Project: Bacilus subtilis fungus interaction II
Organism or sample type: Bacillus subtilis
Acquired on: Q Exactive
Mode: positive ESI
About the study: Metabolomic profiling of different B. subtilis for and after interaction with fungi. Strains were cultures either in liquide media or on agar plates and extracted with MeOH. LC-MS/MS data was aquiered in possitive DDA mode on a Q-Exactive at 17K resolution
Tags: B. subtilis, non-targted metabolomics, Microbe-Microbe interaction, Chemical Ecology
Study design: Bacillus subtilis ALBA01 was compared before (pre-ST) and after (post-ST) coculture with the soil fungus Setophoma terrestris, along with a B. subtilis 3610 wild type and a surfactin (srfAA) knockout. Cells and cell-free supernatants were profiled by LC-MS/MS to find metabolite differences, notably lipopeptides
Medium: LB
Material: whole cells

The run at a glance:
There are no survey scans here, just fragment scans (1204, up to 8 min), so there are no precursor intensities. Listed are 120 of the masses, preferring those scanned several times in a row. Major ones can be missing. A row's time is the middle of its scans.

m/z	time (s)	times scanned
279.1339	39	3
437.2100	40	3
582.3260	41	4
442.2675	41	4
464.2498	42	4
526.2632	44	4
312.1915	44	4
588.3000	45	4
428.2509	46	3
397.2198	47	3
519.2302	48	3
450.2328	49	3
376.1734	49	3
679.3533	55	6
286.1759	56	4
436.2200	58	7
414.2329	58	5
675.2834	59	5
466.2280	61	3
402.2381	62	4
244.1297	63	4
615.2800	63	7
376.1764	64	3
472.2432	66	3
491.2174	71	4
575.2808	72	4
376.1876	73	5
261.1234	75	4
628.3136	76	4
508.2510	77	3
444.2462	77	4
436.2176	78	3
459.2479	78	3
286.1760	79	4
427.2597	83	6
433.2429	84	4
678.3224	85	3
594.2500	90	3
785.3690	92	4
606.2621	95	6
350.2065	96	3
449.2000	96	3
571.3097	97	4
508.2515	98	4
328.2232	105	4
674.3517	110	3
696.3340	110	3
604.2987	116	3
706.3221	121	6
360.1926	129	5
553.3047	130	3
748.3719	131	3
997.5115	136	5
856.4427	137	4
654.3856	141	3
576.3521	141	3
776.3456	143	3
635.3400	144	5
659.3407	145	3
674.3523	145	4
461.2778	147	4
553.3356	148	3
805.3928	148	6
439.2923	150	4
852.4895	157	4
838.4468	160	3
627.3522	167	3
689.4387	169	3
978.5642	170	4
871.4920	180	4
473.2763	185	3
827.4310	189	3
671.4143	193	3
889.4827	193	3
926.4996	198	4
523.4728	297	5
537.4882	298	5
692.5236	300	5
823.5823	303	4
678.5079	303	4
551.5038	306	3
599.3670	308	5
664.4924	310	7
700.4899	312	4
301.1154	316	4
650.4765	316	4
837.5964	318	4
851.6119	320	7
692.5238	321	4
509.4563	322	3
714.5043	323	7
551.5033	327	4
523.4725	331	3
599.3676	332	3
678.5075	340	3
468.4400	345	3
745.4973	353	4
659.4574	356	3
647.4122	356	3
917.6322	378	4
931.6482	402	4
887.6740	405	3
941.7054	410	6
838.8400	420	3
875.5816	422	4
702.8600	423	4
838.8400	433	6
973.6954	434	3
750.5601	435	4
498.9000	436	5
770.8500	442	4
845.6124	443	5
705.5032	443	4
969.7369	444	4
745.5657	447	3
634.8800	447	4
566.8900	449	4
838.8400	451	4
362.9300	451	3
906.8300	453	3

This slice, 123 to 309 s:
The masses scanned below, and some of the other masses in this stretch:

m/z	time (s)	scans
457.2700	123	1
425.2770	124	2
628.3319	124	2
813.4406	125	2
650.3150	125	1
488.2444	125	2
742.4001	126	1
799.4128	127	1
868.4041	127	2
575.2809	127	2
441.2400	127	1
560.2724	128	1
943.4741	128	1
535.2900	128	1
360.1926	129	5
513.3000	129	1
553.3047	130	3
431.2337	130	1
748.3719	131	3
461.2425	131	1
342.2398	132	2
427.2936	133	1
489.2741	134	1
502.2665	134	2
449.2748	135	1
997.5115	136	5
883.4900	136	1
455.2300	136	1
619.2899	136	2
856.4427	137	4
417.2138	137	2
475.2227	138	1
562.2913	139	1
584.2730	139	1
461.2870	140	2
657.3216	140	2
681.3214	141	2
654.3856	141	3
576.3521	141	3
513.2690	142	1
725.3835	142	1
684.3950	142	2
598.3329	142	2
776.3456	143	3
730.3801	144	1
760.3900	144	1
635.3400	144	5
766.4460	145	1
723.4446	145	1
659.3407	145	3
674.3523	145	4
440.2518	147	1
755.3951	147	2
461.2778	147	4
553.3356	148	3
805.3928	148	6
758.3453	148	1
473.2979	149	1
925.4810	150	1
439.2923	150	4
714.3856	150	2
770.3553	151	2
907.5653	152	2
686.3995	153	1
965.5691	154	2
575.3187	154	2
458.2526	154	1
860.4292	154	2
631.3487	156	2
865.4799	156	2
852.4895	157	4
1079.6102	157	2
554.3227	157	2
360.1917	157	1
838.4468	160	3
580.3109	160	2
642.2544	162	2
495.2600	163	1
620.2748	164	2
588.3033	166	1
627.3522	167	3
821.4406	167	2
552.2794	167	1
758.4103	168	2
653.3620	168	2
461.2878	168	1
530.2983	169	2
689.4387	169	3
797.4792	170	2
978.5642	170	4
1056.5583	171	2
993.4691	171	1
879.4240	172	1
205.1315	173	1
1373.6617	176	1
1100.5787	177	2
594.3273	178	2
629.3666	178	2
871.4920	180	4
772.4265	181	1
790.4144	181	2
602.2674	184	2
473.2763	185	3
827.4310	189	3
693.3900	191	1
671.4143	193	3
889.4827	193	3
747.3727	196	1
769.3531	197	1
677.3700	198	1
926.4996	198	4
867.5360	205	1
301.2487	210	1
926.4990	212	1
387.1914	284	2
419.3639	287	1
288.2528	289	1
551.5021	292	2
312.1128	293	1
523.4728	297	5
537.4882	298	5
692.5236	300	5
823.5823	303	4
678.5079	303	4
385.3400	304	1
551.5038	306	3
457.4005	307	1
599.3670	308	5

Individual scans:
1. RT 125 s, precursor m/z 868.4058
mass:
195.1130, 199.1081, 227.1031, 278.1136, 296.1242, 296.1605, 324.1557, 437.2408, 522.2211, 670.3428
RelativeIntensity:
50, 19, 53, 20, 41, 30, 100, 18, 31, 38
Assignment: Likely formula C37H57N9O15 ([M+H]+, ion C37H58N9O15+). Estimated probability 0.81.
Peaks:
  m/z 195.1130 C10H15N2O2+
  m/z 199.1081 C9H15N2O3+
  m/z 227.1031 C10H15N2O4+
  m/z 278.1136 C13H16N3O4+
  m/z 296.1242 C13H18N3O5+
  m/z 296.1605 C14H22N3O4+
  m/z 324.1557 C15H22N3O5+
  m/z 522.2211 C23H32N5O9+

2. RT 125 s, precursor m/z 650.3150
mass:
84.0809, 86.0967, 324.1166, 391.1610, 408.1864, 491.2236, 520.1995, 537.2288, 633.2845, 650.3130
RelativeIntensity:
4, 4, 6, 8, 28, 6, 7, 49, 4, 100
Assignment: Likely formula C27H45N7O10 ([M+Na]+, ion C27H45N7NaO10+). Estimated probability 0.94.
Peaks:
  m/z 84.0809 C5H10N+
  m/z 86.0967 C5H12N+
  m/z 324.1166 C12H19N3NaO6+
  m/z 491.2236 C20H32N6NaO7+
  m/z 537.2288 C21H34N6NaO9+
  m/z 633.2845 C27H42N6NaO10+ loss of NH3
  m/z 650.3130 C27H45N7NaO10+ precursor

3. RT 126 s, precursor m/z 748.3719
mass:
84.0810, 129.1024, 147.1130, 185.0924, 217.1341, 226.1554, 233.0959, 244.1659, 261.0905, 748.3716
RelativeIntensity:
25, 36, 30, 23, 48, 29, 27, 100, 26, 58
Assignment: Likely CSCCC(NC(=O)C(N)CCC(=O)O)C(=O)N1CCCC1C(=O)NC(Cc1ccccc1)C(=O)N1CCCC1C(=O)NC(CCCCN)C(=O)O or a close isomer (C35H53N7O9S, [M+H]+). Estimated probability 0.78. Likely class: Polypeptides.
Peaks:
  m/z 84.0810 C5H10N+
  m/z 129.1024 C6H13N2O+
  m/z 147.1130 C6H15N2O2+
  m/z 185.0924 C8H13N2O3+
  m/z 217.1341 C13H17N2O+
  m/z 226.1554 C11H20N3O2+
  m/z 244.1659 C11H22N3O3+
  m/z 748.3716 C35H54N7O9S+ precursor

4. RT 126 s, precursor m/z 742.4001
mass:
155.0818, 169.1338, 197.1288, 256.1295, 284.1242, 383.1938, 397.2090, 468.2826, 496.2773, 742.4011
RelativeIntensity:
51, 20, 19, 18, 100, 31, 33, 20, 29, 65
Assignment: [M+H]+ of C33H55N7O12; a weak lead is CCC(C)C(NC(=O)C(CCC(=O)O)NC(=O)CNC(=O)C1CCCN1C(=O)C(N)C(C)C)C(=O)NC(C(=O)NC(CCC(=O)O)C(=O)O)C(C)C or something close to it. Estimated probability 0.55.
Peaks:
  m/z 155.0818 C7H11N2O2+
  m/z 169.1338 C9H17N2O+
  m/z 197.1288 C10H17N2O2+
  m/z 256.1295 C11H18N3O4+
  m/z 284.1242 C12H18N3O5+
  m/z 383.1938 C17H27N4O6+
  m/z 397.2090 C18H29N4O6+
  m/z 468.2826 C22H38N5O6+
  m/z 742.4011 C33H56N7O12+ precursor

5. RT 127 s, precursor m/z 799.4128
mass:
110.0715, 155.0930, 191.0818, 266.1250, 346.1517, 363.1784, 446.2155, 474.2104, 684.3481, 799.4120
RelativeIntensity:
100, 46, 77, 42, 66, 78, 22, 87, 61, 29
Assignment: Fragments with one fitting formula: 155.0930 C6H11N4O+, 110.0715 C5H8N3+. Possible markers: 110.0715 (histidine immonium). No confident formula. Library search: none.

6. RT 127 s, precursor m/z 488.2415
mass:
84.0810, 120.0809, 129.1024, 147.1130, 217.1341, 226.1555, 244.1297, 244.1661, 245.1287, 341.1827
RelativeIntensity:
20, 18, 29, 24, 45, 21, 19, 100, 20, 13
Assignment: Fragments with one fitting formula: 147.1130 C6H15N2O2+, 129.1024 C6H13N2O+, 120.0809 C8H10N+, 84.0810 C5H10N+. Possible markers: 120.0809 (phenylalanine immonium), 84.0810 (lysine or pipecolate immonium). No confident formula. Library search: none.

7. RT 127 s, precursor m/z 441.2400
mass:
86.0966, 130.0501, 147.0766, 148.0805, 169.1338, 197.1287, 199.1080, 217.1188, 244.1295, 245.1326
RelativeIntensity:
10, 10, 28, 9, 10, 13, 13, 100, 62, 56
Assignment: Fragments with one fitting formula: 169.1338 C9H17N2O+, 147.0766 C5H11N2O3+, 130.0501 C5H8NO3+, 86.0966 C5H12N+. No confident formula. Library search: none.

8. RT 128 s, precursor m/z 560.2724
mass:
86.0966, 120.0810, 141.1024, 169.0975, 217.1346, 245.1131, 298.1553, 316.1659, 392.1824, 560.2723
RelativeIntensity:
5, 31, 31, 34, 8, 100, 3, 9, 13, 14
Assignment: Likely CC(N)C(=O)N1CCCC1C(=O)NC(Cc1ccccc1)C(=O)N1CCCC1C(=O)NC(CCC(=O)O)C(=O)O or a close isomer (C27H37N5O8, [M+H]+). Estimated probability 0.77. Likely class: Polypeptides.
Peaks:
  m/z 86.0966 C5H12N+
  m/z 120.0810 C8H10N+
  m/z 141.1024 C7H13N2O+
  m/z 169.0975 C8H13N2O2+
  m/z 217.1346 C13H17N2O+
  m/z 245.1131 C10H17N2O5+
  m/z 316.1659 C17H22N3O3+
  m/z 392.1824 C19H26N3O6+
  m/z 560.2723 C27H38N5O8+ precursor

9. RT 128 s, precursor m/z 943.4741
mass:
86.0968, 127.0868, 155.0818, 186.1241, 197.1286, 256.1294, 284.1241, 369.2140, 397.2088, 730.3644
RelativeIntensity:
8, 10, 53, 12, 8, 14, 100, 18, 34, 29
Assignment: Likely formula C20H33N5O8 ([2M+H]+, ion C40H67N10O16+). This ion alone may not settle the call. Estimated probability 0.75.
Peaks:
  m/z 86.0968 C5H12N+
  m/z 127.0868 C6H11N2O+
  m/z 155.0818 C7H11N2O2+
  m/z 186.1241 C8H16N3O2+
  m/z 197.1286 C10H17N2O2+
  m/z 256.1294 C11H18N3O4+
  m/z 284.1241 C12H18N3O5+

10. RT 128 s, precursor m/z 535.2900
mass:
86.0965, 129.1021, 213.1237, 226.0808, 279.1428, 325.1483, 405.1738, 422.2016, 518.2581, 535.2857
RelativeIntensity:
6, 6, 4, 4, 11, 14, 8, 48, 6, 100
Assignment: Fragments with one fitting formula: 129.1021 C6H13N2O+, 86.0965 C5H12N+. No confident formula. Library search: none.

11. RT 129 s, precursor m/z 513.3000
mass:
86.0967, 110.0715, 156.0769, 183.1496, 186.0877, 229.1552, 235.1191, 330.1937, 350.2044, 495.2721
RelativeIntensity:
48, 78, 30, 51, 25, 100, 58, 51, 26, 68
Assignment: Fragments with one fitting formula: 156.0769 C6H10N3O2+, 110.0715 C5H8N3+, 86.0967 C5H12N+. Possible markers: 110.0715 (histidine immonium), 86.0967 (leucine or isoleucine immonium). No confident formula. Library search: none.

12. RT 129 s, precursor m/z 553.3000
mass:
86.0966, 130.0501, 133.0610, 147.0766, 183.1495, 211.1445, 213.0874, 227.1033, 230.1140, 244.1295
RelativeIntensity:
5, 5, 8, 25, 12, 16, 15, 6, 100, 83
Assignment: Composition C25H41N6O8+; not identified further. This ion alone may not settle the call. Estimated probability 0.92.
Peaks:
  m/z 86.0966 C5H12N+
  m/z 130.0501 C5H8NO3+
  m/z 133.0610 C4H9N2O3+
  m/z 147.0766 C5H11N2O3+
  m/z 183.1495 C10H19N2O+
  m/z 211.1445 C11H19N2O2+
  m/z 213.0874 C9H13N2O4+
  m/z 227.1033 C10H15N2O4+
  m/z 230.1140 C9H16N3O4+
  m/z 244.1295 C10H18N3O4+

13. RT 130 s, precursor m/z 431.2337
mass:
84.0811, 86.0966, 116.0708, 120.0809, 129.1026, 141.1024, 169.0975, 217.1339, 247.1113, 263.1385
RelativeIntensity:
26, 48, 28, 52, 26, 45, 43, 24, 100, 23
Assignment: Fragments with one fitting formula: 169.0975 C8H13N2O2+, 141.1024 C7H13N2O+, 129.1026 C6H13N2O+, 120.0809 C8H10N+, 116.0708 C5H10NO2+, 86.0966 C5H12N+, 84.0811 C5H10N+. Possible markers: 120.0809 (phenylalanine immonium), 86.0966 (leucine or isoleucine immonium), 84.0811 (lysine or pipecolate immonium). Candidate ion formulas, none certain: C27H31N2O3+ 0.36. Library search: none.

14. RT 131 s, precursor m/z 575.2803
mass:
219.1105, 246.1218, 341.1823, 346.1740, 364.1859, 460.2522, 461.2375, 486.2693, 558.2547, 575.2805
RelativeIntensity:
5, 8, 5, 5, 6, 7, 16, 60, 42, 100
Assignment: Likely formula C25H40N6O8 ([M+Na]+, ion C25H40N6NaO8+). Estimated probability 0.99.
Peaks:
  m/z 219.1105 C10H16N2NaO2+
  m/z 246.1218 C11H17N3NaO2+
  m/z 341.1823 C15H25N4O5+
  m/z 346.1740 C16H25N3NaO4+
  m/z 486.2693 C23H37N5NaO5+ loss of C2H3NO3
  m/z 558.2547 C25H37N5NaO8+ loss of NH3
  m/z 575.2805 C25H40N6NaO8+ precursor

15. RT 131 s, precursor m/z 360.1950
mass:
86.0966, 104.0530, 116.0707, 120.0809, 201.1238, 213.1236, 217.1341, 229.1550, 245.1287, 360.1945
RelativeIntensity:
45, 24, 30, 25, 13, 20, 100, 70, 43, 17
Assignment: Likely formula C16H29N3O4S ([M+H]+, ion C16H30N3O4S+). This scan alone may not settle the call. Estimated probability 0.81.
Peaks:
  m/z 86.0966 C5H12N+
  m/z 104.0530 C4H10NS+
  m/z 116.0707 C5H10NO2+
  m/z 120.0809 C8H10N+
  m/z 201.1238 C9H17N2O3+
  m/z 213.1236 C10H17N2O3+
  m/z 217.1341 C13H17N2O+
  m/z 229.1550 C11H21N2O3+
  m/z 245.1287 C14H17N2O2+
  m/z 360.1945 C16H30N3O4S+ precursor
Ranked candidates for C16H29N3O4S [M+H]+:
  Met-Pro-Leu, CSCCC(N)C(=O)N1CCCC1C(=O)NC(CC(C)C)C(=O)O (0.16)
  Met-Pro-Ile, CCC(C)C(NC(=O)C1CCCN1C(=O)C(N)CCSC)C(=O)O (0.13)
  something else (0.71)

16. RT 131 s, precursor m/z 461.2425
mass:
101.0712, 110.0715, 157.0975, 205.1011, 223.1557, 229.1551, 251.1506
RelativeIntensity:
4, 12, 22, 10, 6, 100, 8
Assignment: Composition C20H37N4O6S+; not identified further. Estimated probability 1.00. Likely class: Carboxylic acids and derivatives.
Peaks:
  m/z 110.0715 C5H8N3+
  m/z 157.0975 C7H13N2O2+
  m/z 223.1557 C11H19N4O+
  m/z 229.1551 C11H21N2O3+
  m/z 251.1506 C12H19N4O2+

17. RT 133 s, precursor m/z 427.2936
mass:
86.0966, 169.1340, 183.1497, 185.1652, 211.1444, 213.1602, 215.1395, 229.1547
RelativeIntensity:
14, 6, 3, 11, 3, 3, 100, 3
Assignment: Likely formula C21H38N4O5 ([M+H]+, ion C21H39N4O5+). Estimated probability 1.00.
Peaks:
  m/z 86.0966 C5H12N+
  m/z 169.1340 C9H17N2O+
  m/z 185.1652 C10H21N2O+
  m/z 215.1395 C10H19N2O3+

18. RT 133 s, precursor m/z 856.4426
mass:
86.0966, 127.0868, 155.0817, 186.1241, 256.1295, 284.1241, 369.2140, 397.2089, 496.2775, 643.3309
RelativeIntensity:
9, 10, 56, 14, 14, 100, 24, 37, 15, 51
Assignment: Likely formula C37H61N9O14 ([M+H]+, ion C37H62N9O14+). Estimated probability 0.81. Likely class: Carboxylic acids and derivatives.
Peaks:
  m/z 86.0966 C5H12N+
  m/z 127.0868 C6H11N2O+
  m/z 155.0817 C7H11N2O2+
  m/z 186.1241 C8H16N3O2+
  m/z 256.1295 C11H18N3O4+
  m/z 284.1241 C12H18N3O5+
  m/z 643.3309 C28H47N6O11+

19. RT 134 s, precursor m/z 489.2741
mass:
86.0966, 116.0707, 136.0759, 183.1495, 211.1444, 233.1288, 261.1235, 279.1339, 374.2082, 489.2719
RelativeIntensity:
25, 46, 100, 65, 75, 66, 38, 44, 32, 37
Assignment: Fragments with one fitting formula: 136.0759 C8H10NO+, 116.0707 C5H10NO2+, 86.0966 C5H12N+. Possible markers: 136.0759 (tyrosine immonium), 86.0966 (leucine or isoleucine immonium). No confident formula. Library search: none.

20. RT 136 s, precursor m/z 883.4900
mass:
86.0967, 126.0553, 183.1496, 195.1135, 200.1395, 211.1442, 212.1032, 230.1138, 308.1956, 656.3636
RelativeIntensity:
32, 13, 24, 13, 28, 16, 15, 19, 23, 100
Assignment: Likely formula C39H66N10O13 ([M+H]+, ion C39H67N10O13+). Estimated probability 0.95. Likely class: Polypeptides.
Peaks:
  m/z 86.0967 C5H12N+
  m/z 126.0553 C6H8NO2+
  m/z 183.1496 C10H19N2O+
  m/z 195.1135 C10H15N2O2+
  m/z 200.1395 C9H18N3O2+
  m/z 211.1442 C11H19N2O2+
  m/z 212.1032 C9H14N3O3+
  m/z 230.1138 C9H16N3O4+

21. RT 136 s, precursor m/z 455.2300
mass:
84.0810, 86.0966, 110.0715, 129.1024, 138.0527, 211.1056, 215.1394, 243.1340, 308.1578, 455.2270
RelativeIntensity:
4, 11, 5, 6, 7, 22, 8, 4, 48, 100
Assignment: Fragments with one fitting formula: 129.1024 C6H13N2O+, 110.0715 C5H8N3+, 86.0966 C5H12N+, 84.0810 C5H10N+. Possible markers: 86.0966 (leucine or isoleucine immonium). No confident formula. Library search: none.

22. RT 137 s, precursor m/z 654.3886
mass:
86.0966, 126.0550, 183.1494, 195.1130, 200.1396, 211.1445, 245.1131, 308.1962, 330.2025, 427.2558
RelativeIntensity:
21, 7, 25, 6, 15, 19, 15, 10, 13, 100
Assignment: Fragments with one fitting formula: 126.0550 C6H8NO2+, 86.0966 C5H12N+. Possible markers: 86.0966 (leucine or isoleucine immonium). No confident formula. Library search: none.

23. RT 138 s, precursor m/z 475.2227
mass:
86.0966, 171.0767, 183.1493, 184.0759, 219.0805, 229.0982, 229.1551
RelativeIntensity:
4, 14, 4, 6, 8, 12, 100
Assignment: Composition C20H35N4O7S+; not identified further. Estimated probability 0.99.
Peaks:
  m/z 171.0767 C7H11N2O3+
  m/z 229.0982 C13H13N2O2+
  m/z 229.1551 C11H21N2O3+

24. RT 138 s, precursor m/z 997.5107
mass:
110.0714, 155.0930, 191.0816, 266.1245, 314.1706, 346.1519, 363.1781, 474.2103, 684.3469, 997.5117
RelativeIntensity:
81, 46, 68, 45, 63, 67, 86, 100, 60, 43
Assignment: Tentative composition C46H69N12O13+. Estimated probability 0.57.
Peaks:
  m/z 110.0714 C5H8N3+
  m/z 155.0930 C6H11N4O+
  m/z 191.0816 C10H11N2O2+
  m/z 314.1706 C14H24N3O5+
  m/z 363.1781 C16H23N6O4+
  m/z 997.5117 C46H69N12O13+ precursor

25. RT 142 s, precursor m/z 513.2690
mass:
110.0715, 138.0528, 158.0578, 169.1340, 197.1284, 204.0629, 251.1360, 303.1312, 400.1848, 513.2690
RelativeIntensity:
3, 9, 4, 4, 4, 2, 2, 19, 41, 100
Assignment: Likely formula C25H38N4O6 ([M+Na]+, ion C25H38N4NaO6+). Estimated probability 0.97. Likely class: Carboxylic acids and derivatives.
Peaks:
  m/z 110.0715 C5H8N3+
  m/z 138.0528 C5H9NNaO2+
  m/z 158.0578 C8H9NNaO+
  m/z 169.1340 C9H17N2O+
  m/z 197.1284 C10H17N2O2+
  m/z 204.0629 C9H11NNaO3+
  m/z 400.1848 C19H27N3NaO5+
  m/z 513.2690 C25H38N4NaO6+ precursor
Ranked candidates for C25H38N4O6 [M+Na]+:
  tyrosyl-l-valyl-l-prolyl-l-leucine, CC(C)CC(NC(=O)C1CCCN1C(=O)C(NC(=O)C(N)Cc1ccc(O)cc1)C(C)C)C(=O)O (0.20)
  CCC(C)C(NC(=O)C1CCCN1C(=O)C(NC(=O)C(N)Cc1ccc(O)cc1)C(C)C)C(=O)O (in silico) (0.03)
  something else (0.77)

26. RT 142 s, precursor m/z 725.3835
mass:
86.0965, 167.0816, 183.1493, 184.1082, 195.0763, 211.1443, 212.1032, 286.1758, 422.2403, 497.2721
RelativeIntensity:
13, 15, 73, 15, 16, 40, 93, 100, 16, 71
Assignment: Likely formula C32H52N8O11 ([M+H]+, ion C32H53N8O11+). Estimated probability 0.97. Likely class: Polypeptides.
Peaks:
  m/z 86.0965 C5H12N+
  m/z 167.0816 C8H11N2O2+
  m/z 183.1493 C10H19N2O+
  m/z 184.1082 C8H14N3O2+
  m/z 195.0763 C9H11N2O3+
  m/z 211.1443 C11H19N2O2+
  m/z 212.1032 C9H14N3O3+
  m/z 286.1758 C13H24N3O4+

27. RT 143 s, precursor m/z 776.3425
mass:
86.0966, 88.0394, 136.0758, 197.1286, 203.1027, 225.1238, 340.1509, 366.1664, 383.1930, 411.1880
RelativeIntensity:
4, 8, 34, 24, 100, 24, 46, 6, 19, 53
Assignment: Fragments with one fitting formula: 136.0758 C8H10NO+, 88.0394 C3H6NO2+. Possible markers: 136.0758 (tyrosine immonium). No confident formula. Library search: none.

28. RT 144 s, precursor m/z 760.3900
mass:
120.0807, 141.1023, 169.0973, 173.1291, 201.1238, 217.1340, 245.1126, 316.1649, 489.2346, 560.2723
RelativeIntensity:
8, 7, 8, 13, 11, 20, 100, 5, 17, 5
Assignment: Likely formula C36H53N7O11 ([M+H]+, ion C36H54N7O11+). Estimated probability 0.92. Likely class: Polypeptides.
Peaks:
  m/z 120.0807 C8H10N+
  m/z 141.1023 C7H13N2O+
  m/z 169.0973 C8H13N2O2+
  m/z 173.1291 C8H17N2O2+
  m/z 201.1238 C9H17N2O3+
  m/z 217.1340 C13H17N2O+
  m/z 245.1126 C8H15N5O4+•
  m/z 560.2723 C27H38N5O8+

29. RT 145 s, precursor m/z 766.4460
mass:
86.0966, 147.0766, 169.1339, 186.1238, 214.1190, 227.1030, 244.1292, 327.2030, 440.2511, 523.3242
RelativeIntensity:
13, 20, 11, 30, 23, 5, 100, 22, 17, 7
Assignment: Likely formula C35H59N9O10 ([M+H]+, ion C35H60N9O10+). Estimated probability 0.82.
Peaks:
  m/z 86.0966 C5H12N+
  m/z 147.0766 C5H11N2O3+
  m/z 169.1339 C9H17N2O+
  m/z 186.1238 C8H16N3O2+
  m/z 214.1190 C9H16N3O3+
  m/z 227.1030 C10H15N2O4+
  m/z 244.1292 C10H18N3O4+
  m/z 327.2030 C15H27N4O4+

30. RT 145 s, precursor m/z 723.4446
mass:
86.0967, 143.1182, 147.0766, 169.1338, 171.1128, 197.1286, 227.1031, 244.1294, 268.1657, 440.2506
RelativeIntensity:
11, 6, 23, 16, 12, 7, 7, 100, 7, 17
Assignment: Fragments with one fitting formula: 171.1128 C8H15N2O2+, 169.1338 C9H17N2O+, 147.0766 C5H11N2O3+, 143.1182 C7H15N2O+, 86.0967 C5H12N+. Candidate ion formulas, none certain: C39H59N6O7+ 0.12. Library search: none.

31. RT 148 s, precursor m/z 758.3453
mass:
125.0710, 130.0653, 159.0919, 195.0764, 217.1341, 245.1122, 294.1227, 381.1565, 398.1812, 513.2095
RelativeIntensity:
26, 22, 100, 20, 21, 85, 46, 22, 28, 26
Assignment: Likely formula C34H47N9O11 ([M+H]+, ion C34H48N9O11+). Estimated probability 0.94.
Peaks:
  m/z 125.0710 C6H9N2O+
  m/z 130.0653 C9H8N+
  m/z 159.0919 C10H11N2+
  m/z 195.0764 C9H11N2O3+
  m/z 217.1341 C13H17N2O+
  m/z 245.1122 C8H15N5O4+•
  m/z 294.1227 C15H14N6O+•
  m/z 398.1812 C19H28NO8+

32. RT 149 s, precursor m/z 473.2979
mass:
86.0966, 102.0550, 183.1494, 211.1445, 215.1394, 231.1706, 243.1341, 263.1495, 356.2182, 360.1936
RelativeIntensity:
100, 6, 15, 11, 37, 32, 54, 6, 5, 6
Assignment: Likely formula C22H40N4O7 ([M+H]+, ion C22H41N4O7+). Estimated probability 1.00.
Peaks:
  m/z 86.0966 C5H12N+
  m/z 102.0550 C4H8NO2+
  m/z 183.1494 C10H19N2O+
  m/z 211.1445 C11H19N2O2+
  m/z 215.1394 C10H19N2O3+
  m/z 231.1706 C11H23N2O3+
  m/z 243.1341 C11H19N2O4+
  m/z 263.1495 C12H23O6+
  m/z 356.2182 C17H30N3O5+

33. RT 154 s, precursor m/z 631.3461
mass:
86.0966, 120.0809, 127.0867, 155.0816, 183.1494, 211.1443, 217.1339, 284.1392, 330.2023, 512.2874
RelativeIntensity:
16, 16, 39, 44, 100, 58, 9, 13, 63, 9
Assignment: Likely formula C31H46N6O8 ([M+H]+, ion C31H47N6O8+). Estimated probability 0.97. Likely class: Polypeptides.
Peaks:
  m/z 86.0966 C5H12N+
  m/z 120.0809 C8H10N+
  m/z 127.0867 C6H11N2O+
  m/z 155.0816 C7H11N2O2+
  m/z 183.1494 C10H19N2O+
  m/z 211.1443 C11H19N2O2+
  m/z 217.1339 C13H17N2O+
  m/z 284.1392 C16H18N3O2+
  m/z 330.2023 C15H28N3O5+
  m/z 512.2874 C27H38N5O5+

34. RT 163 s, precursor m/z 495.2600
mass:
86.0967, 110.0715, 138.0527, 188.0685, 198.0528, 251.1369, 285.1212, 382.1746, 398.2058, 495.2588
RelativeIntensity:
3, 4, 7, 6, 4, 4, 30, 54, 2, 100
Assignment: Likely formula C25H36N4O5 ([M+Na]+, ion C25H36N4NaO5+). Estimated probability 0.99. Likely class: Polypeptides.
Peaks:
  m/z 86.0967 C5H12N+
  m/z 110.0715 C5H8N3+
  m/z 138.0527 C5H9NNaO2+
  m/z 188.0685 C9H11NNaO2+
  m/z 198.0528 C10H9NNaO2+
  m/z 251.1369 C11H20N2NaO3+
  m/z 285.1212 C14H18N2NaO3+
  m/z 382.1746 C19H25N3NaO4+
  m/z 398.2058 C20H29N3NaO4+ loss of C5H7NO
  m/z 495.2588 C25H36N4NaO5+ precursor
Ranked candidates for C25H36N4O5 [M+Na]+:
  CCC(C)C(NC(=O)C1CCCN1C(=O)C(Cc1ccccc1)NC(=O)C1CCCN1)C(=O)O (in silico) (0.17)
  CC(C)CC(NC(=O)C1CCCN1C(=O)C(Cc1ccccc1)NC(=O)C1CCCN1)C(=O)O (in silico) (0.05)
  something else (0.78)

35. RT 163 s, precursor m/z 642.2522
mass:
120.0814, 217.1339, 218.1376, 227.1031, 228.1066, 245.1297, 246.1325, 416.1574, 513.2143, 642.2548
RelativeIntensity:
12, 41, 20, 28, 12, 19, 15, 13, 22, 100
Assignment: Level 4: C30H36FN7O6S | [M+H]+.
Peaks:
  m/z 217.1339 C13H17N2O+
  m/z 227.1031 C10H15N2O4+
  m/z 642.2548 C30H37FN7O6S+ precursor

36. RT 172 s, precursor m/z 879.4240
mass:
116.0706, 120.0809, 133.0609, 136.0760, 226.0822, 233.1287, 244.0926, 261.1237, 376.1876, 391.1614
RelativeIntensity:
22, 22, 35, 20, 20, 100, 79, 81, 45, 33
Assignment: Likely formula C43H58N8O12 ([M+H]+, ion C43H59N8O12+). Estimated probability 0.97.
Peaks:
  m/z 116.0706 C5H10NO2+
  m/z 120.0809 C8H10N+
  m/z 133.0609 C4H9N2O3+
  m/z 136.0760 C8H10NO+
  m/z 226.0822 C9H12N3O4+
  m/z 233.1287 C13H17N2O2+
  m/z 244.0926 C9H14N3O5+
  m/z 261.1237 C14H17N2O3+

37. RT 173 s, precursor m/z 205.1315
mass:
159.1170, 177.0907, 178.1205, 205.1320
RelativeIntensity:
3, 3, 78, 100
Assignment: Composition C10H18N2NaO+; not identified further. Estimated probability 0.94.
Peaks:
  m/z 178.1205 C9H17NNaO+ loss of HCN
  m/z 205.1320 C10H18N2NaO+ precursor

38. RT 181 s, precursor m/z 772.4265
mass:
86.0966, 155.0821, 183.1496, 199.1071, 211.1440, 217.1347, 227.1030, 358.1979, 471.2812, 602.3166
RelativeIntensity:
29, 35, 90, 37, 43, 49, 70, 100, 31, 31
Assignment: Likely formula C38H57N7O10 ([M+H]+, ion C38H58N7O10+). Estimated probability 0.92. Likely class: Carboxylic acids and derivatives.
Peaks:
  m/z 86.0966 C5H12N+
  m/z 155.0821 C7H11N2O2+
  m/z 183.1496 C10H19N2O+
  m/z 211.1440 C11H19N2O2+
  m/z 217.1347 C13H17N2O+
  m/z 227.1030 C10H15N2O4+
  m/z 358.1979 C16H28N3O6+
  m/z 471.2812 C22H39N4O7+
  m/z 602.3166 C25H44N7O10+

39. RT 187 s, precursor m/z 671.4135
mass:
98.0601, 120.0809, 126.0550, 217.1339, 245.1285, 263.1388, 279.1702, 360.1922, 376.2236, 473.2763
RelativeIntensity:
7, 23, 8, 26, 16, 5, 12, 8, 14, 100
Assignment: Likely formula C35H54N6O7 ([M+H]+, ion C35H55N6O7+). Estimated probability 1.00. Likely class: Polypeptides.
Peaks:
  m/z 98.0601 C5H8NO+
  m/z 120.0809 C8H10N+
  m/z 126.0550 C6H8NO2+
  m/z 217.1339 C13H17N2O+
  m/z 245.1285 C14H17N2O2+
  m/z 263.1388 C14H19N2O3+
  m/z 279.1702 C15H23N2O3+
  m/z 360.1922 C19H26N3O4+
  m/z 376.2236 C20H30N3O4+
  m/z 473.2763 C25H37N4O5+
Ranked candidates for C35H54N6O7 [M+H]+:
  CC(C)CC(NC(=O)C(Cc1ccccc1)NC(=O)C1CCCN1C(=O)C1CCCN1C(=O)C(NC(=O)C(N)C(C)C)C(C)C)C(=O)O (0.47)
  CCC(C)C(NC(=O)C(Cc1ccccc1)NC(=O)C1CCCN1C(=O)C1CCCN1C(=O)C(NC(=O)C(N)C(C)C)C(C)C)C(=O)O (in silico) (0.03)
  something else (0.50)

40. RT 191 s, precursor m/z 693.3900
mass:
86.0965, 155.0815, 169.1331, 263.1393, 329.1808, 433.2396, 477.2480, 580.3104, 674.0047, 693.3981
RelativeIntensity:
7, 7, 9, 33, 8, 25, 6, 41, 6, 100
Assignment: Fragments with one fitting formula: 155.0815 C7H11N2O2+, 86.0965 C5H12N+. Possible markers: 86.0965 (leucine or isoleucine immonium). No confident formula. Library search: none.

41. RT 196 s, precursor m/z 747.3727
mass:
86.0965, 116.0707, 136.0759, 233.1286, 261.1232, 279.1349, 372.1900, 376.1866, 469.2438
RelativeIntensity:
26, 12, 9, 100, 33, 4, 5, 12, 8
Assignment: Likely formula C39H50N6O9 ([M+H]+, ion C39H51N6O9+). Estimated probability 0.96. Likely class: Polypeptides.
Peaks:
  m/z 86.0965 C5H12N+
  m/z 116.0707 C5H10NO2+
  m/z 136.0759 C8H10NO+
  m/z 233.1286 C13H17N2O2+
  m/z 261.1232 C14H17N2O3+
  m/z 376.1866 C19H26N3O5+
Ranked candidates for C39H50N6O9 [M+H]+:
  CC(C)CC(NC(=O)C(Cc1ccccc1)NC(=O)C1CCC(=O)N1)C(=O)N1CCCC1C(=O)NC(Cc1ccc(O)cc1)C(=O)N1CCCC1C(=O)O (in silico) (0.18)
  something else (0.82)

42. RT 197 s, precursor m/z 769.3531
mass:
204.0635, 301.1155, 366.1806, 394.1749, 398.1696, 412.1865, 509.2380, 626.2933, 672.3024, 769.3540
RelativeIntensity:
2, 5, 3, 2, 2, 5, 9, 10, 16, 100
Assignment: Elutes with scan 41, and together they fit one molecule, C39H50N6O9, as [M+H]+ there and [M+Na]+ here. That would make the ion C39H50N6NaO9+.
Peaks:
  m/z 204.0635 C9H11NNaO3+
  m/z 394.1749 C20H25N3NaO4+
  m/z 398.1696 C19H25N3NaO5+
  m/z 412.1865 C22H26N3O5+
  m/z 509.2380 C25H34N4NaO6+
  m/z 626.2933 C30H43N4NaO9+•
  m/z 769.3540 C39H50N6NaO9+ precursor

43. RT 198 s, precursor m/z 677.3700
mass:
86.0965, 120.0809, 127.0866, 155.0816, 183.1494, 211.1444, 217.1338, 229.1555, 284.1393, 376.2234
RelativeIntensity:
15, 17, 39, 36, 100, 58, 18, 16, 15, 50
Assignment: Fragments with one fitting formula: 155.0816 C7H11N2O2+, 127.0866 C6H11N2O+, 120.0809 C8H10N+, 86.0965 C5H12N+. Possible markers: 120.0809 (phenylalanine immonium). No confident formula. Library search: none.

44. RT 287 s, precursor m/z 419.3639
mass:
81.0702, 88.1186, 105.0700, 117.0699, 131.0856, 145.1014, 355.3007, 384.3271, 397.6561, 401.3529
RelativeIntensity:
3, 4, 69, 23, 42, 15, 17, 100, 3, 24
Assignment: Likely formula C26H46N2O2 ([M+H]+, ion C26H47N2O2+). Estimated probability 0.84.
Peaks:
  m/z 105.0700 C8H9+
  m/z 117.0699 C9H9+
  m/z 131.0856 C10H11+
  m/z 145.1014 C11H13+
  m/z 355.3007 C25H39O+
  m/z 384.3271 C26H42NO+ loss of H2O + NH3
  m/z 401.3529 C26H45N2O+ loss of H2O

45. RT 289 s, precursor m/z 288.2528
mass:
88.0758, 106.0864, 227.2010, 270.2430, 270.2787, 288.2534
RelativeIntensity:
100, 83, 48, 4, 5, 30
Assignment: Lauryl diethanolamide, CCCCCCCCCCCC(=O)N(CCO)CCO or a close isomer (C16H33NO3, [M+H]+). Estimated probability 0.99. Likely class: Fatty Acyls.
Peaks:
  m/z 88.0758 C4H10NO+
  m/z 106.0864 C4H12NO2+
  m/z 227.2010 C14H27O2+ loss of C2H7NO
  m/z 288.2534 C16H34NO3+ precursor
Ranked candidates for C16H33NO3 [M+H]+:
  Lauryl diethanolamide, CCCCCCCCCCCC(=O)N(CCO)CCO (0.16)
  something else (0.84)

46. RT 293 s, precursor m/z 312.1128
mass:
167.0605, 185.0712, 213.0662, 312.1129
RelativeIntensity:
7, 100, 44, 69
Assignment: Likely formula C20H13N3O ([M+H]+, ion C20H14N3O+). Estimated probability 0.99.
Peaks:
  m/z 167.0605 C11H7N2+
  m/z 185.0712 C11H9N2O+
  m/z 312.1129 C20H14N3O+ precursor
Ranked candidates for C20H13N3O [M+H]+:
  (1H-Indol-3-yl)(9H-pyrido[3,4-b]indol-1-yl)methanone, O=C(c1c[nH]c2ccccc12)c1nccc2c1[nH]c1ccccc12 (0.16)
  Marinoquinoline F, O=C(c1c[nH]c2ccccc12)c1nc2ccccc2c2cc[nH]c12 (0.10)
  something else (0.74)

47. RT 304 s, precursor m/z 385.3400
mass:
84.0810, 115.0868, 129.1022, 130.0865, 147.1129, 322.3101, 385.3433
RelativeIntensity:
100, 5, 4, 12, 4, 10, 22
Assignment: Fragments with one fitting formula: 130.0865 C6H12NO2+, 84.0810 C5H10N+. Possible markers: 84.0810 (lysine or pipecolate immonium). No confident formula. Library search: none.

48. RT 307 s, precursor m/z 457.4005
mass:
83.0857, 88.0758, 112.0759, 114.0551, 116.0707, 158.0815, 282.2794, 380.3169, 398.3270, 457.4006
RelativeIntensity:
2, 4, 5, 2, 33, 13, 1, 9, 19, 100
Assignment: Composition C26H53N2O4+; not identified further. Estimated probability 0.99.
Peaks:
  m/z 83.0857 C6H11+
  m/z 88.0758 C4H10NO+
  m/z 112.0759 C6H10NO+
  m/z 114.0551 C5H8NO2+
  m/z 116.0707 C5H10NO2+
  m/z 158.0815 C7H12NO3+
  m/z 282.2794 C18H36NO+
  m/z 380.3169 C23H42NO3+
  m/z 398.3270 C23H44NO4+ loss of C3H9N
  m/z 457.4006 C26H53N2O4+ precursor

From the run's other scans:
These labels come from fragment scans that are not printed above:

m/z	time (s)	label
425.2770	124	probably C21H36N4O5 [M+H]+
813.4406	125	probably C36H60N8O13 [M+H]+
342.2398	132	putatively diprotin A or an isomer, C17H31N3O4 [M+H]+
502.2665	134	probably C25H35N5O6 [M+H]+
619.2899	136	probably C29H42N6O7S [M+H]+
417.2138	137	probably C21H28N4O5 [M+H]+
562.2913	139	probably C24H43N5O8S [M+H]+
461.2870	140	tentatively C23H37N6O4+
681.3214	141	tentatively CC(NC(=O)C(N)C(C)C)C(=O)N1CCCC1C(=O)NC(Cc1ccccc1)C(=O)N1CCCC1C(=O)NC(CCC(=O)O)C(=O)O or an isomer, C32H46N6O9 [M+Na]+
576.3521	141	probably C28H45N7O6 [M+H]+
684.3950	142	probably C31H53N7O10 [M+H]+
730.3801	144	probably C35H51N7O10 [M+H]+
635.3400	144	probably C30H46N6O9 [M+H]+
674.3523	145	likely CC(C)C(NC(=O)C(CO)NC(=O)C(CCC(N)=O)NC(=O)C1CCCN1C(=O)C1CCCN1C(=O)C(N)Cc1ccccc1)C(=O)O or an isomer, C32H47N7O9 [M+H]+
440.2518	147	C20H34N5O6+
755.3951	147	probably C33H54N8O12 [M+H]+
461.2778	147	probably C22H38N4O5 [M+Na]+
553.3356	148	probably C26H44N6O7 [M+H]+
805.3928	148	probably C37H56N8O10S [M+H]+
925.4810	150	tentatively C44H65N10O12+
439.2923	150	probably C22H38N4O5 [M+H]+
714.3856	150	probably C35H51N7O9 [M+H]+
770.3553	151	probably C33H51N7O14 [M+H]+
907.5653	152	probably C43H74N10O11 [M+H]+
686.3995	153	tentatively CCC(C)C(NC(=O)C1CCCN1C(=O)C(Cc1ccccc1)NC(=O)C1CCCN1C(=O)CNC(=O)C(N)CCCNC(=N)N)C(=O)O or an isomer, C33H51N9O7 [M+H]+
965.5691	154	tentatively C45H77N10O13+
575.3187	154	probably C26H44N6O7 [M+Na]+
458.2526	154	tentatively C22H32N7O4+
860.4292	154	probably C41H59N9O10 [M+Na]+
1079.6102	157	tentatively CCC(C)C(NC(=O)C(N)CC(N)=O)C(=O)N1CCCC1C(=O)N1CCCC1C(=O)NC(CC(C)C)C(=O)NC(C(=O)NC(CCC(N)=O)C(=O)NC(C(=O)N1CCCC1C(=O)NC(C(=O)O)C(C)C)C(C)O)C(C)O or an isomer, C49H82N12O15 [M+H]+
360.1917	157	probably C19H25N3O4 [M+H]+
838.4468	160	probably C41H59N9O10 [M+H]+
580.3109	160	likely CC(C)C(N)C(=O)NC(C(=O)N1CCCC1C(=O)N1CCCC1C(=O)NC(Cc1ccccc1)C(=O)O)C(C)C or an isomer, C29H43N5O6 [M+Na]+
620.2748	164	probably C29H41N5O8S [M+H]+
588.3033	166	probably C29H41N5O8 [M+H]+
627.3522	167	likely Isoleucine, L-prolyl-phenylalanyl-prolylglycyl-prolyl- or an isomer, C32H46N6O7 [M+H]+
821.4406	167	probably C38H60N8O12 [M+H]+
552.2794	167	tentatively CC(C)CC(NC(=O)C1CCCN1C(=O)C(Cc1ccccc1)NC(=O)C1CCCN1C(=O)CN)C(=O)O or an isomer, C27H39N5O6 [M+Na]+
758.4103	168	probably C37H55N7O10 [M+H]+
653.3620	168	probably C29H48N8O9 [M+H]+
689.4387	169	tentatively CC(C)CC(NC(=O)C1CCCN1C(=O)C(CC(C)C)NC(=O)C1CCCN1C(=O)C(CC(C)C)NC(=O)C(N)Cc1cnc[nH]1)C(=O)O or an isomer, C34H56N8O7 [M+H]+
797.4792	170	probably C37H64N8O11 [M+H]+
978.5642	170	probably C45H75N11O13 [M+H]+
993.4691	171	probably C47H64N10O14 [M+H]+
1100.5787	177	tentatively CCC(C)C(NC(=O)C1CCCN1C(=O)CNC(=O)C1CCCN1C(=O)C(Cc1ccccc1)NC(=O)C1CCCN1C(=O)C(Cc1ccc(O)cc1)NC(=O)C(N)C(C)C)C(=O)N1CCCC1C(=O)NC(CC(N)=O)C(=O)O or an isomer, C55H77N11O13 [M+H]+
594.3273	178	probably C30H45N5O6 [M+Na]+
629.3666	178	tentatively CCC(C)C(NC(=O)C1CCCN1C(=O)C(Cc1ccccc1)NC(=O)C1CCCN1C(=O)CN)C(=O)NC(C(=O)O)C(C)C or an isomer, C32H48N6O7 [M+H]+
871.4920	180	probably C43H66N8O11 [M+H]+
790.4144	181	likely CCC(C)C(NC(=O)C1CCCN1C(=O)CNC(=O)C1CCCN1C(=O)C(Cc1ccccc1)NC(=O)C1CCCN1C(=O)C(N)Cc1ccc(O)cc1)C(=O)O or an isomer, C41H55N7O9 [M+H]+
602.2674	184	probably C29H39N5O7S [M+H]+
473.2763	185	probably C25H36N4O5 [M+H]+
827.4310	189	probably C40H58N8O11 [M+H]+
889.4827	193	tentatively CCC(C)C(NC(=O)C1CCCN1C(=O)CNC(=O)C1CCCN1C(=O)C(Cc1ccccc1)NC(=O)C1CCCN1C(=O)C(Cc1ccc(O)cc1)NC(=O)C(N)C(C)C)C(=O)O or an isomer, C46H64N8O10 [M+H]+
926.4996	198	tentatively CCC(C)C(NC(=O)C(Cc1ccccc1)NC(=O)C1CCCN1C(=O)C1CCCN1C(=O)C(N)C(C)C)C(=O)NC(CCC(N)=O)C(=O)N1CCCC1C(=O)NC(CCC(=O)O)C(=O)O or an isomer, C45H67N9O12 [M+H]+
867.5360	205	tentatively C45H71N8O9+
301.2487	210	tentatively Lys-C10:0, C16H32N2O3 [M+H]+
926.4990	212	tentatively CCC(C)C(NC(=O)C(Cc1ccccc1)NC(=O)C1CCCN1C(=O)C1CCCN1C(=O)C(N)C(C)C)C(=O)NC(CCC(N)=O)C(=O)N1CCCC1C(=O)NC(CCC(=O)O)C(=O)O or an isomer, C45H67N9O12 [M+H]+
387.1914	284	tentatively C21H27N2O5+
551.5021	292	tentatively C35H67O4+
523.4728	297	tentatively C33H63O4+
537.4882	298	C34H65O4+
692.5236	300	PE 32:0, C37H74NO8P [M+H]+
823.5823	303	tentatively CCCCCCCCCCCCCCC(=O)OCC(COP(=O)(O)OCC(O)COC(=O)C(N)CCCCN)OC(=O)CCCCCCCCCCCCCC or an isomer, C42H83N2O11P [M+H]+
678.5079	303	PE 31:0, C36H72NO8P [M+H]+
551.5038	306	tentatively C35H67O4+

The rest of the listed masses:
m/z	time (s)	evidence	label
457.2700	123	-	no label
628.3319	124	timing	probably [M+H]+ of the molecule that gives 650.3150 (C27H45N7O10)
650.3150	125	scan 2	probably C27H45N7O10 [M+Na]+
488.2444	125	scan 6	no label
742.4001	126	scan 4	tentatively CCC(C)C(NC(=O)C(CCC(=O)O)NC(=O)CNC(=O)C1CCCN1C(=O)C(N)C(C)C)C(=O)NC(C(=O)NC(CCC(=O)O)C(=O)O)C(C)C or an isomer, C33H55N7O12 [M+H]+
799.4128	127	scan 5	no label
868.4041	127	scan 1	probably C37H57N9O15 [M+H]+
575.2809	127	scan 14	probably C25H40N6O8 [M+Na]+
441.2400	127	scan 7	no label
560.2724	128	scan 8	likely CC(N)C(=O)N1CCCC1C(=O)NC(Cc1ccccc1)C(=O)N1CCCC1C(=O)NC(CCC(=O)O)C(=O)O or an isomer, C27H37N5O8 [M+H]+
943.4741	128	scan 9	probably C20H33N5O8 [2M+H]+
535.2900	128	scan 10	no label
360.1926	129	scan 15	probably C16H29N3O4S [M+H]+
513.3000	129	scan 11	no label
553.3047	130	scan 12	probably C25H41N6O8+
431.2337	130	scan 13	no label
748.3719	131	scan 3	likely CSCCC(NC(=O)C(N)CCC(=O)O)C(=O)N1CCCC1C(=O)NC(Cc1ccccc1)C(=O)N1CCCC1C(=O)NC(CCCCN)C(=O)O or an isomer, C35H53N7O9S [M+H]+
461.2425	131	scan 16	C20H37N4O6S+
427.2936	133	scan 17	probably C21H38N4O5 [M+H]+
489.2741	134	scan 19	no label
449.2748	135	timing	probably [M+Na]+ of the molecule that gives 427.2936 (C21H38N4O5)
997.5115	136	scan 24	tentatively C46H69N12O13+
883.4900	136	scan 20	probably C39H66N10O13 [M+H]+
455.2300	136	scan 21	no label
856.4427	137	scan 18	probably C37H61N9O14 [M+H]+
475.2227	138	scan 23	C20H35N4O7S+
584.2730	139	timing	probably [M+Na]+ of the molecule that gives 562.2913 (C24H43N5O8S)
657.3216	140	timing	probably [M+Na]+ of the molecule that gives 635.3400 (C30H46N6O9)
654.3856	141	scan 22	no label
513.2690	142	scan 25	probably C25H38N4O6 [M+Na]+
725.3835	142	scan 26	probably C32H52N8O11 [M+H]+
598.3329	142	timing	probably [M+Na]+ of the molecule that gives 576.3521 (C28H45N7O6)
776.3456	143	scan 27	no label
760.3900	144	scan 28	probably C36H53N7O11 [M+H]+
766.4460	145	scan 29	probably C35H59N9O10 [M+H]+
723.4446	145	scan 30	no label
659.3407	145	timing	probably [M+H]+ of the molecule that gives 681.3214 (C32H46N6O9)
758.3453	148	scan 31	probably C34H47N9O11 [M+H]+
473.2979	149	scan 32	probably C22H40N4O7 [M+H]+
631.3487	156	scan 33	probably C31H46N6O8 [M+H]+
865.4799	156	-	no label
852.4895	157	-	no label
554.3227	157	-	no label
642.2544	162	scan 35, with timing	probably C30H36FN7O6S [M+H]+, though it may just be [M+Na]+ of the molecule that gives 620.2748 (C29H41N5O8S)
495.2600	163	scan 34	probably C25H36N4O5 [M+Na]+
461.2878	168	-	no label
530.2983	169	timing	probably [M+H]+ of the molecule that gives 552.2794 (C27H39N5O6)
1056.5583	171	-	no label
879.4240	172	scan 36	probably C43H58N8O12 [M+H]+
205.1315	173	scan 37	C10H18N2NaO+
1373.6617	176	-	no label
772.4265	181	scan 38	probably C38H57N7O10 [M+H]+
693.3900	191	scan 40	no label
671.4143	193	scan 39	probably C35H54N6O7 [M+H]+
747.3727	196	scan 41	probably C39H50N6O9 [M+H]+
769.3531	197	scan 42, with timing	probably [M+Na]+ of the molecule that gives 747.3727 (C39H50N6O9)
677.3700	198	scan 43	no label
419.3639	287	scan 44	probably C26H46N2O2 [M+H]+
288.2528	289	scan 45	Lauryl diethanolamide or an isomer, C16H33NO3 [M+H]+, usually a lab contaminant
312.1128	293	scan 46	probably C20H13N3O [M+H]+
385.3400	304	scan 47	no label
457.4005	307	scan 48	C26H53N2O4+
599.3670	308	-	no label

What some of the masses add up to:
- At 125 s, 2 masses probably come from one molecule, C27H45N7O10: 650.3150 [M+Na]+ and 628.3319 [M+H]+.
- At 133 s, 2 masses probably come from one molecule, C21H38N4O5: 427.2936 [M+H]+ and 449.2748 [M+Na]+.
- At 139 s, 2 masses probably come from one molecule, C24H43N5O8S: 562.2913 [M+H]+ and 584.2730 [M+Na]+.
- At 141 s, 2 masses probably come from one molecule, tentatively CC(NC(=O)C(N)C(C)C)C(=O)N1CCCC1C(=O)NC(Cc1ccccc1)C(=O)N1CCCC1C(=O)NC(CCC(=O)O)C(=O)O or an isomer (C32H46N6O9): 681.3214 [M+Na]+ and 659.3407 [M+H]+.
- At 141 s, 2 masses probably come from one molecule, C28H45N7O6: 576.3521 [M+H]+ and 598.3329 [M+Na]+.
- At 144 s, 2 masses probably come from one molecule, C30H46N6O9: 635.3400 [M+H]+ and 657.3216 [M+Na]+.
- At 167 s, 2 masses probably come from one molecule, tentatively CC(C)CC(NC(=O)C1CCCN1C(=O)C(Cc1ccccc1)NC(=O)C1CCCN1C(=O)CN)C(=O)O or an isomer (C27H39N5O6): 552.2794 [M+Na]+ and 530.2983 [M+H]+.
- At 196 s, 2 masses probably come from one molecule, C39H50N6O9: 747.3727 [M+H]+ and 769.3531 [M+Na]+.